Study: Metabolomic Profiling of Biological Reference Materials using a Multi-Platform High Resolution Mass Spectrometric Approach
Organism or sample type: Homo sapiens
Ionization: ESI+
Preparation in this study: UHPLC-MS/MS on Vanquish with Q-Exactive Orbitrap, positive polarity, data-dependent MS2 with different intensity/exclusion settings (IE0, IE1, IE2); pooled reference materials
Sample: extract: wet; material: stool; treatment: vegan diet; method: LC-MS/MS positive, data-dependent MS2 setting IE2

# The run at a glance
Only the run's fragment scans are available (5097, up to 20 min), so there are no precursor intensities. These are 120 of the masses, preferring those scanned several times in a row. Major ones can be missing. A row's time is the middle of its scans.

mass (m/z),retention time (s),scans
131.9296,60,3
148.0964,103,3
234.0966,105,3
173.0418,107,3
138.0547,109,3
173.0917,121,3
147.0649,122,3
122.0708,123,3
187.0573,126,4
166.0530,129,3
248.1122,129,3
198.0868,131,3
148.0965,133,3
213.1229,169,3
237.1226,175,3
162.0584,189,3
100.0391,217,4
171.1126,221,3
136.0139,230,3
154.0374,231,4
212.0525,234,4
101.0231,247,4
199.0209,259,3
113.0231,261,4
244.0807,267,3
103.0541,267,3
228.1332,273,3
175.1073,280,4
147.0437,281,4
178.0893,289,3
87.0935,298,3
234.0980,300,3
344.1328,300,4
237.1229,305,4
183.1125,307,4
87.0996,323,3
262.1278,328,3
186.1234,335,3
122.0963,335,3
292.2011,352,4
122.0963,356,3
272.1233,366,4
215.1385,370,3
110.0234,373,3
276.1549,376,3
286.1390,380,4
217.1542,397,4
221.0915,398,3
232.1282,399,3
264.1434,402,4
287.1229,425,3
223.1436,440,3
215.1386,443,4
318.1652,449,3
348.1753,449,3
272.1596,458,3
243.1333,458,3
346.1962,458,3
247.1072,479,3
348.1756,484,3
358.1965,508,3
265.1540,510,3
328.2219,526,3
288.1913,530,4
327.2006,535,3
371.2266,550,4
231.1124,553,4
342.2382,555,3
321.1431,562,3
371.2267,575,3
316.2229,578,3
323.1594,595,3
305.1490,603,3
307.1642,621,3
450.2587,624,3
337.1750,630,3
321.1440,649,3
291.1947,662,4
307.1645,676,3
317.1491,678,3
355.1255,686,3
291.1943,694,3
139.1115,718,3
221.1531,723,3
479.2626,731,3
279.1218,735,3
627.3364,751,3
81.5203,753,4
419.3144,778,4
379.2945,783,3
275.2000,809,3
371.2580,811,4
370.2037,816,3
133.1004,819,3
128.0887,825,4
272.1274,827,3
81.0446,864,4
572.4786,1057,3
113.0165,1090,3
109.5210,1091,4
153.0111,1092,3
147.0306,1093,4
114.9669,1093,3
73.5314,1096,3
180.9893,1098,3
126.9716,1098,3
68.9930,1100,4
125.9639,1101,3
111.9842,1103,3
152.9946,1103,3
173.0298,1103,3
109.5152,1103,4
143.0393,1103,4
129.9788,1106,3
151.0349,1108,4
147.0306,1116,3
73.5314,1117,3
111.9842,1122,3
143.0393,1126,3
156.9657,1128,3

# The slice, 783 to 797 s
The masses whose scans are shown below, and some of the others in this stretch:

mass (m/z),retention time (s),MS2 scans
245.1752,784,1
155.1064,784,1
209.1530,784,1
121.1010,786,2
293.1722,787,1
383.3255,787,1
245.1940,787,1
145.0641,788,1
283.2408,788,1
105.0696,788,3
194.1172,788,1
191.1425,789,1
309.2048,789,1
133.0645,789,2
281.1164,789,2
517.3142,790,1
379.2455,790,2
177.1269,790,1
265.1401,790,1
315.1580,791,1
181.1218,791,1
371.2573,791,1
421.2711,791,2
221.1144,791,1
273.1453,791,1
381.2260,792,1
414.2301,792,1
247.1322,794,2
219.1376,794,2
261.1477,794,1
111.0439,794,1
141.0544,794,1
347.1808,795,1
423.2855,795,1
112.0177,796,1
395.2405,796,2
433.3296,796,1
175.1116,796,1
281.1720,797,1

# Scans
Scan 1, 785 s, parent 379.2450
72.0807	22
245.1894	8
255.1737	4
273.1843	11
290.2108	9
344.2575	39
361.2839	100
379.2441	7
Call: Ion formula probably C20H36NaO5+. This spectrum alone may not be enough to confirm it. Much of the strong signal is not assigned to this ion.

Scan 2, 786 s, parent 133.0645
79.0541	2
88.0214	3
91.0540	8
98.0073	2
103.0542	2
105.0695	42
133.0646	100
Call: Ion formula C9H9O+; adduct and structure open.
Assigned peaks: 79.0541 = C6H7+ loss of C3H2O | 91.0540 = C7H7+ loss of C2H2O | 103.0542 = C8H7+ loss of CH2O | 105.0695 = C8H9+ loss of CO | 133.0646 = precursor

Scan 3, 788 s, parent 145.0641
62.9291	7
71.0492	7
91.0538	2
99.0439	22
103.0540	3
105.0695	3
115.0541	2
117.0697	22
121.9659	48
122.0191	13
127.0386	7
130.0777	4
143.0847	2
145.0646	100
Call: Ion formula C10H9O+; adduct and structure open.

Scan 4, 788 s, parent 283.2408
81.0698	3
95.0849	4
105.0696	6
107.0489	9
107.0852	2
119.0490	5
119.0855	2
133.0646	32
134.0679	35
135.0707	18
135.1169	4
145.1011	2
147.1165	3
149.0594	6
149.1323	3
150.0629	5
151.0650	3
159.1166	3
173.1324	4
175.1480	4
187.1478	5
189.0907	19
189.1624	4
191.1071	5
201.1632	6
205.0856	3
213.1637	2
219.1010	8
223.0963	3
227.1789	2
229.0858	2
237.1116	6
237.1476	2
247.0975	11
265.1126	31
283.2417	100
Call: Ion formula probably C21H31+. This scan alone may not settle the call.

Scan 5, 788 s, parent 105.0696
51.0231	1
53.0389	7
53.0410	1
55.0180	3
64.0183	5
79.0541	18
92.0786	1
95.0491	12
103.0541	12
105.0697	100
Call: Ion formula C8H9+; adduct and structure open.

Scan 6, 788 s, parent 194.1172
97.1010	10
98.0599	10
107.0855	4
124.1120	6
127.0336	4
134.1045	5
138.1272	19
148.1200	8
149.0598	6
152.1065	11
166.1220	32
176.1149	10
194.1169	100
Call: Ion formula C11H16NO2+; adduct and structure open.
Assigned peaks: 97.1010 = C7H13+ loss of C4H3NO2 | 98.0599 = C5H8NO+ loss of C6H8O | 107.0855 = C8H11+ loss of C3H5NO2 | 124.1120 = C8H14N+ loss of C3H2O2 | 138.1272 = C9H16N+ loss of C2O2 | 149.0598 = C9H9O2+ loss of C2H7N | 152.1065 = C9H14NO+ loss of C2H2O | 166.1220 = C10H16NO+ loss of CO | 194.1169 = precursor

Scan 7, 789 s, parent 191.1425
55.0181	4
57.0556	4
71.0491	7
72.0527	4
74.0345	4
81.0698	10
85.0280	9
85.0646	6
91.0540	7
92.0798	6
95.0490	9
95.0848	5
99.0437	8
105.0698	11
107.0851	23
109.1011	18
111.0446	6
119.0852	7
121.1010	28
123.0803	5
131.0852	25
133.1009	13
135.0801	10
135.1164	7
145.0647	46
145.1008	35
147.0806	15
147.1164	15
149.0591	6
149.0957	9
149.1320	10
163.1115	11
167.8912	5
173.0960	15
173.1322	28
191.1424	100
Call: Ion formula C13H19O+; adduct and structure open.
Assigned peaks: 55.0181 = C3H3O+ | 71.0491 = C4H7O+ | 81.0698 = C6H9+ | 85.0646 = C5H9O+ | 91.0540 = C7H7+ | 95.0490 = C6H7O+ loss of C7H12 | 95.0848 = C7H11+ loss of C6H8O | 105.0698 = C8H9+ loss of C5H10O | 107.0851 = C8H11+ loss of C5H8O | 109.1011 = C8H13+ loss of C5H6O | 119.0852 = C9H11+ loss of C4H8O | 121.1010 = C9H13+ loss of C4H6O | 123.0803 = C8H11O+ loss of C5H8 | 131.0852 = C10H11+ loss of C3H8O | 133.1009 = C10H13+ loss of C3H6O | 135.0801 = C9H11O+ loss of C4H8 | 135.1164 = C10H15+ loss of C3H4O | 145.1008 = C11H13+ loss of C2H6O | 147.0806 = C10H11O+ loss of C3H8 | 147.1164 = C11H15+ loss of C2H4O | 149.0957 = C10H13O+ loss of C3H6 | 149.1320 = C11H17+ loss of C2H2O | 163.1115 = C11H15O+ loss of C2H4 | 173.1322 = C13H17+ loss of H2O | 191.1424 = precursor

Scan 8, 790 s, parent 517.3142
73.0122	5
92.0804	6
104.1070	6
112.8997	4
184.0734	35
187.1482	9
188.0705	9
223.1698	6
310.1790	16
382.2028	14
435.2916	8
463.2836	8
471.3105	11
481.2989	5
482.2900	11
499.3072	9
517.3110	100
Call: Mass differences fit CH2O2 to 471.3105, 3 H2O to 463.2836. Low-mass fragments fit 104.1070 C5H14NO+. Commonly read as 104.1070 (choline), though other structures fit.

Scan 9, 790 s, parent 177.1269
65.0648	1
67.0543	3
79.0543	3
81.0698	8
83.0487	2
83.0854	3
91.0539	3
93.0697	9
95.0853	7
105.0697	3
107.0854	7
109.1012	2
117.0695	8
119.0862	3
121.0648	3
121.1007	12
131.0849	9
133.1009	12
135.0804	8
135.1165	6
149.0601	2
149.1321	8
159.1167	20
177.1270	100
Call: Ion formula C12H17O+; adduct and structure open.
Assigned peaks: 67.0543 = C5H7+ | 79.0543 = C6H7+ loss of C6H10O | 81.0698 = C6H9+ loss of C6H8O | 83.0487 = C5H7O+ loss of C7H10 | 83.0854 = C6H11+ loss of C6H6O | 91.0539 = C7H7+ loss of C5H10O | 93.0697 = C7H9+ loss of C5H8O | 95.0853 = C7H11+ loss of C5H6O | 105.0697 = C8H9+ loss of C4H8O | 107.0854 = C8H11+ loss of C4H6O | 109.1012 = C8H13+ loss of C4H4O | 117.0695 = C9H9+ loss of C3H8O | 119.0862 = C9H11+ loss of C3H6O | 121.0648 = C8H9O+ loss of C4H8 | 121.1007 = C9H13+ loss of C3H4O | 131.0849 = C10H11+ loss of C2H6O | 133.1009 = C10H13+ loss of C2H4O | 135.0804 = C9H11O+ loss of C3H6 | 135.1165 = C10H15+ loss of C2H2O | 149.1321 = C11H17+ loss of CO | 159.1167 = C12H15+ loss of H2O | 177.1270 = precursor

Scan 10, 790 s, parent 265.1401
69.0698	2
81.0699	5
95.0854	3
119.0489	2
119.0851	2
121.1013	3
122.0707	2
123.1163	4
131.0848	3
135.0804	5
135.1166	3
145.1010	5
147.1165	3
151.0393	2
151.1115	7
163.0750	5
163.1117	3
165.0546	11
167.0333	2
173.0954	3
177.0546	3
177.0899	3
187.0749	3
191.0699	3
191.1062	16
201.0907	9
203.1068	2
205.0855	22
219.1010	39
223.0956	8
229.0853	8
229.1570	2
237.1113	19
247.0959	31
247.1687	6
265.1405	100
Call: Low-mass fragments fit 151.1115 C10H15O+, 135.1166 C10H15+, 123.1163 C9H15+, 122.0707 C6H8N3+, 121.1013 C9H13+, 95.0854 C7H11+, 81.0699 C6H9+, 69.0698 C5H9+.

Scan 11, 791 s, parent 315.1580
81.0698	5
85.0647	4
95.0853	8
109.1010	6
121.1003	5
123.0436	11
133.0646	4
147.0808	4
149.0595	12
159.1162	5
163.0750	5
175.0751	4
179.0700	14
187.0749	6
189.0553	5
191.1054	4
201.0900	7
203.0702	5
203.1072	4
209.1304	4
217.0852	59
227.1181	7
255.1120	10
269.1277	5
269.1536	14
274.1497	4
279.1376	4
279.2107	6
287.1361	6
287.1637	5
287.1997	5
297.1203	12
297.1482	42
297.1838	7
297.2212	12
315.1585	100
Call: Ion formula C19H23O4+; adduct and structure open.
Assigned peaks: 81.0698 = C6H9+ | 85.0647 = C5H9O+ | 95.0853 = C7H11+ | 109.1010 = C8H13+ | 121.1003 = C9H13+ | 123.0436 = C7H7O2+ | 133.0646 = C9H9O+ | 147.0808 = C10H11O+ | 149.0595 = C9H9O2+ | 159.1162 = C12H15+ | 163.0750 = C10H11O2+ | 175.0751 = C11H11O2+ | 179.0700 = C10H11O3+ | 187.0749 = C12H11O2+ | 189.0553 = C11H9O3+ | 191.1054 = C12H15O2+ | 201.0900 = C13H13O2+ | 203.0702 = C12H11O3+ | 203.1072 = C13H15O2+ | 217.0852 = C13H13O3+ loss of C6H10O | 269.1536 = C18H21O2+ loss of CH2O2 | 279.1376 = C19H19O2+ loss of 2 H2O | 287.1637 = C18H23O3+ loss of CO | 297.1482 = C19H21O3+ loss of H2O | 315.1585 = precursor

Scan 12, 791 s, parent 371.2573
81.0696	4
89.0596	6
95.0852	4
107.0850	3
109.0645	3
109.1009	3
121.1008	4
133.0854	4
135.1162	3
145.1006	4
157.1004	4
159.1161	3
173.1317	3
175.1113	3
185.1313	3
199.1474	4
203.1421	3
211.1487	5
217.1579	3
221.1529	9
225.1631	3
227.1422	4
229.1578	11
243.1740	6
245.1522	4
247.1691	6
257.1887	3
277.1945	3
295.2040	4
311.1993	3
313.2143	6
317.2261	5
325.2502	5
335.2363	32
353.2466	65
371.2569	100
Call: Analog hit: Hyodeoxycholic acid | CC(CCC(=O)O)C1CCC2C3CC(O)C4CC(O)CCC4(C)C3CCC12C | [M+H-H2O]+ | delta -4.0313 | -H4. Ion formula C24H35O3+. The formula is firmer than the structure.
Assigned peaks: 81.0696 = C6H9+ | 95.0852 = C7H11+ | 107.0850 = C8H11+ | 109.1009 = C8H13+ | 121.1008 = C9H13+ | 135.1162 = C10H15+ | 145.1006 = C11H13+ | 157.1004 = C12H13+ | 159.1161 = C12H15+ | 185.1313 = C14H17+ | 199.1474 = C15H19+ | 203.1421 = C14H19O+ | 211.1487 = C16H19+ | 217.1579 = C15H21O+ | 221.1529 = C14H21O2+ | 225.1631 = C17H21+ | 229.1578 = C16H21O+ | 243.1740 = C17H23O+ | 247.1691 = C16H23O2+ | 317.2261 = C24H29+ loss of 3 H2O | 335.2363 = C24H31O+ loss of 2 H2O | 353.2466 = C24H33O2+ loss of H2O | 371.2569 = precursor

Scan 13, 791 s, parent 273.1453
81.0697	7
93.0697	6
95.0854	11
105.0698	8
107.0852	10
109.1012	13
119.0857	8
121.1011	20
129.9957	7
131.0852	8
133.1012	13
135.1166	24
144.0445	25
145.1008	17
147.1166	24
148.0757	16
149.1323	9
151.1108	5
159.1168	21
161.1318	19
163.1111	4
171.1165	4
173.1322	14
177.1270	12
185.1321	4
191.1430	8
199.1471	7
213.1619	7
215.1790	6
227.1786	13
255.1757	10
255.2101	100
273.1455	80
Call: Low-mass fragments fit 173.1322 C13H17+, 161.1318 C12H17+, 159.1168 C12H15+, 149.1323 C11H17+, 147.1166 C11H15+, 145.1008 C11H13+, 135.1166 C10H15+, 133.1012 C10H13+, 131.0852 C10H11+, 121.1011 C9H13+, 119.0857 C9H11+, 109.1012 C8H13+, 107.0852 C8H11+, 105.0698 C8H9+, 95.0854 C7H11+, 93.0697 C7H9+, 81.0697 C6H9+.

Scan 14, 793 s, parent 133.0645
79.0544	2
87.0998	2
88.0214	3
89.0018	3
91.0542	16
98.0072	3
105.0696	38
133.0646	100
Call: Ion formula C9H9O+; adduct and structure open.
Assigned peaks: 79.0544 = C6H7+ loss of C3H2O | 91.0542 = C7H7+ loss of C2H2O | 105.0696 = C8H9+ loss of CO | 133.0646 = precursor

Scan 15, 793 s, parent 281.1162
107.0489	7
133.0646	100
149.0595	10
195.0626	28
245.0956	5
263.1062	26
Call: Ion formula C18H17O3+; adduct and structure open. Class: Furanoid lignans.
Assigned peaks: 107.0489 = C7H7O+ | 133.0646 = C9H9O+ | 149.0595 = C9H9O2+ | 245.0956 = C18H13O+ loss of 2 H2O | 263.1062 = C18H15O2+ loss of H2O

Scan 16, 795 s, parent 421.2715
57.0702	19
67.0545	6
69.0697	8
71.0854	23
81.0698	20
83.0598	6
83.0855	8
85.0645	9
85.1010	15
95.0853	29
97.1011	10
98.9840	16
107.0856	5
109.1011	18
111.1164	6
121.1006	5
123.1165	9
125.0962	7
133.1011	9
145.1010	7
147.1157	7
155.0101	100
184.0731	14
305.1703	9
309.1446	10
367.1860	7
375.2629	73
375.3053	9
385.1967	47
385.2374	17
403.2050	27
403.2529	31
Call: Low-mass fragments fit 145.1010 C11H13+, 133.1011 C10H13+, 125.0962 C8H13O+, 123.1165 C9H15+, 121.1006 C9H13+, 111.1164 C8H15+, 109.1011 C8H13+, 107.0856 C8H11+, 97.1011 C7H13+, 95.0853 C7H11+, 85.1010 C6H13+, 85.0645 C5H9O+, 83.0855 C6H11+, 83.0598 C4H7N2+, 81.0698 C6H9+, 71.0854 C5H11+, 69.0697 C5H9+, 67.0545 C5H7+, 57.0702 C4H9+.

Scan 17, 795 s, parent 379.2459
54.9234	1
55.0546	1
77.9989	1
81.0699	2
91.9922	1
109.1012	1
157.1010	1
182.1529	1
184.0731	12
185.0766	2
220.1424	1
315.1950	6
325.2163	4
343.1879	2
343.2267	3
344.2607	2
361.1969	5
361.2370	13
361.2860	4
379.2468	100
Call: Tentative formulas, best first: C22H35O5+, score 0.89. If C22H35O5+: peaks explained: 361.2370 C22H33O4+, 343.2267 C22H31O3+, 325.2163 C22H29O2+, 315.1950 C20H27O3+, 157.1010 C12H13+, 109.1012 C8H13+, 81.0699 C6H9+, 55.0546 C4H7+.

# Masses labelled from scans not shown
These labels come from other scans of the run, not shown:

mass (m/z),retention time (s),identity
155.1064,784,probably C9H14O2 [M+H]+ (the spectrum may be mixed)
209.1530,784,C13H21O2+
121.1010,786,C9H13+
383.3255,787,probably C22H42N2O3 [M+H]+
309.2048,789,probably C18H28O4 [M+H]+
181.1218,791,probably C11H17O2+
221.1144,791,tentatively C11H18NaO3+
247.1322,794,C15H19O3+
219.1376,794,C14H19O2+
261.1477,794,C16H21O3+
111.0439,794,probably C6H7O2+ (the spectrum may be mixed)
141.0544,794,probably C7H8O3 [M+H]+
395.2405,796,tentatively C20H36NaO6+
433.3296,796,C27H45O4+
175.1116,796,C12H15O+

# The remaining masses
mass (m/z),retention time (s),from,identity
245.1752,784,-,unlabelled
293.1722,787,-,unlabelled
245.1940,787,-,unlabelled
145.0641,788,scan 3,probably C10H9O+
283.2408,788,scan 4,tentatively C21H31+
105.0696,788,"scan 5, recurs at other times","probably C8H9+ (perhaps background, or a peak's tail)"
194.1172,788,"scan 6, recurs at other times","C11H16NO2+ (perhaps background, or a peak's tail)"
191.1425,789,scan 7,C13H19O+
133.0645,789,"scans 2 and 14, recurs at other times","C9H9O+ (perhaps background, or a peak's tail)"
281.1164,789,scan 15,C18H17O3+
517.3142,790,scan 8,unlabelled
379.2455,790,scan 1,tentatively C20H36NaO5+ (the spectrum may be mixed)
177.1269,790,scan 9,C12H17O+
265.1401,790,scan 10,unlabelled
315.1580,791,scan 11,C19H23O4+
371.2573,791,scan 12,C24H35O3+
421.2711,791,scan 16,unlabelled
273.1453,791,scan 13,unlabelled
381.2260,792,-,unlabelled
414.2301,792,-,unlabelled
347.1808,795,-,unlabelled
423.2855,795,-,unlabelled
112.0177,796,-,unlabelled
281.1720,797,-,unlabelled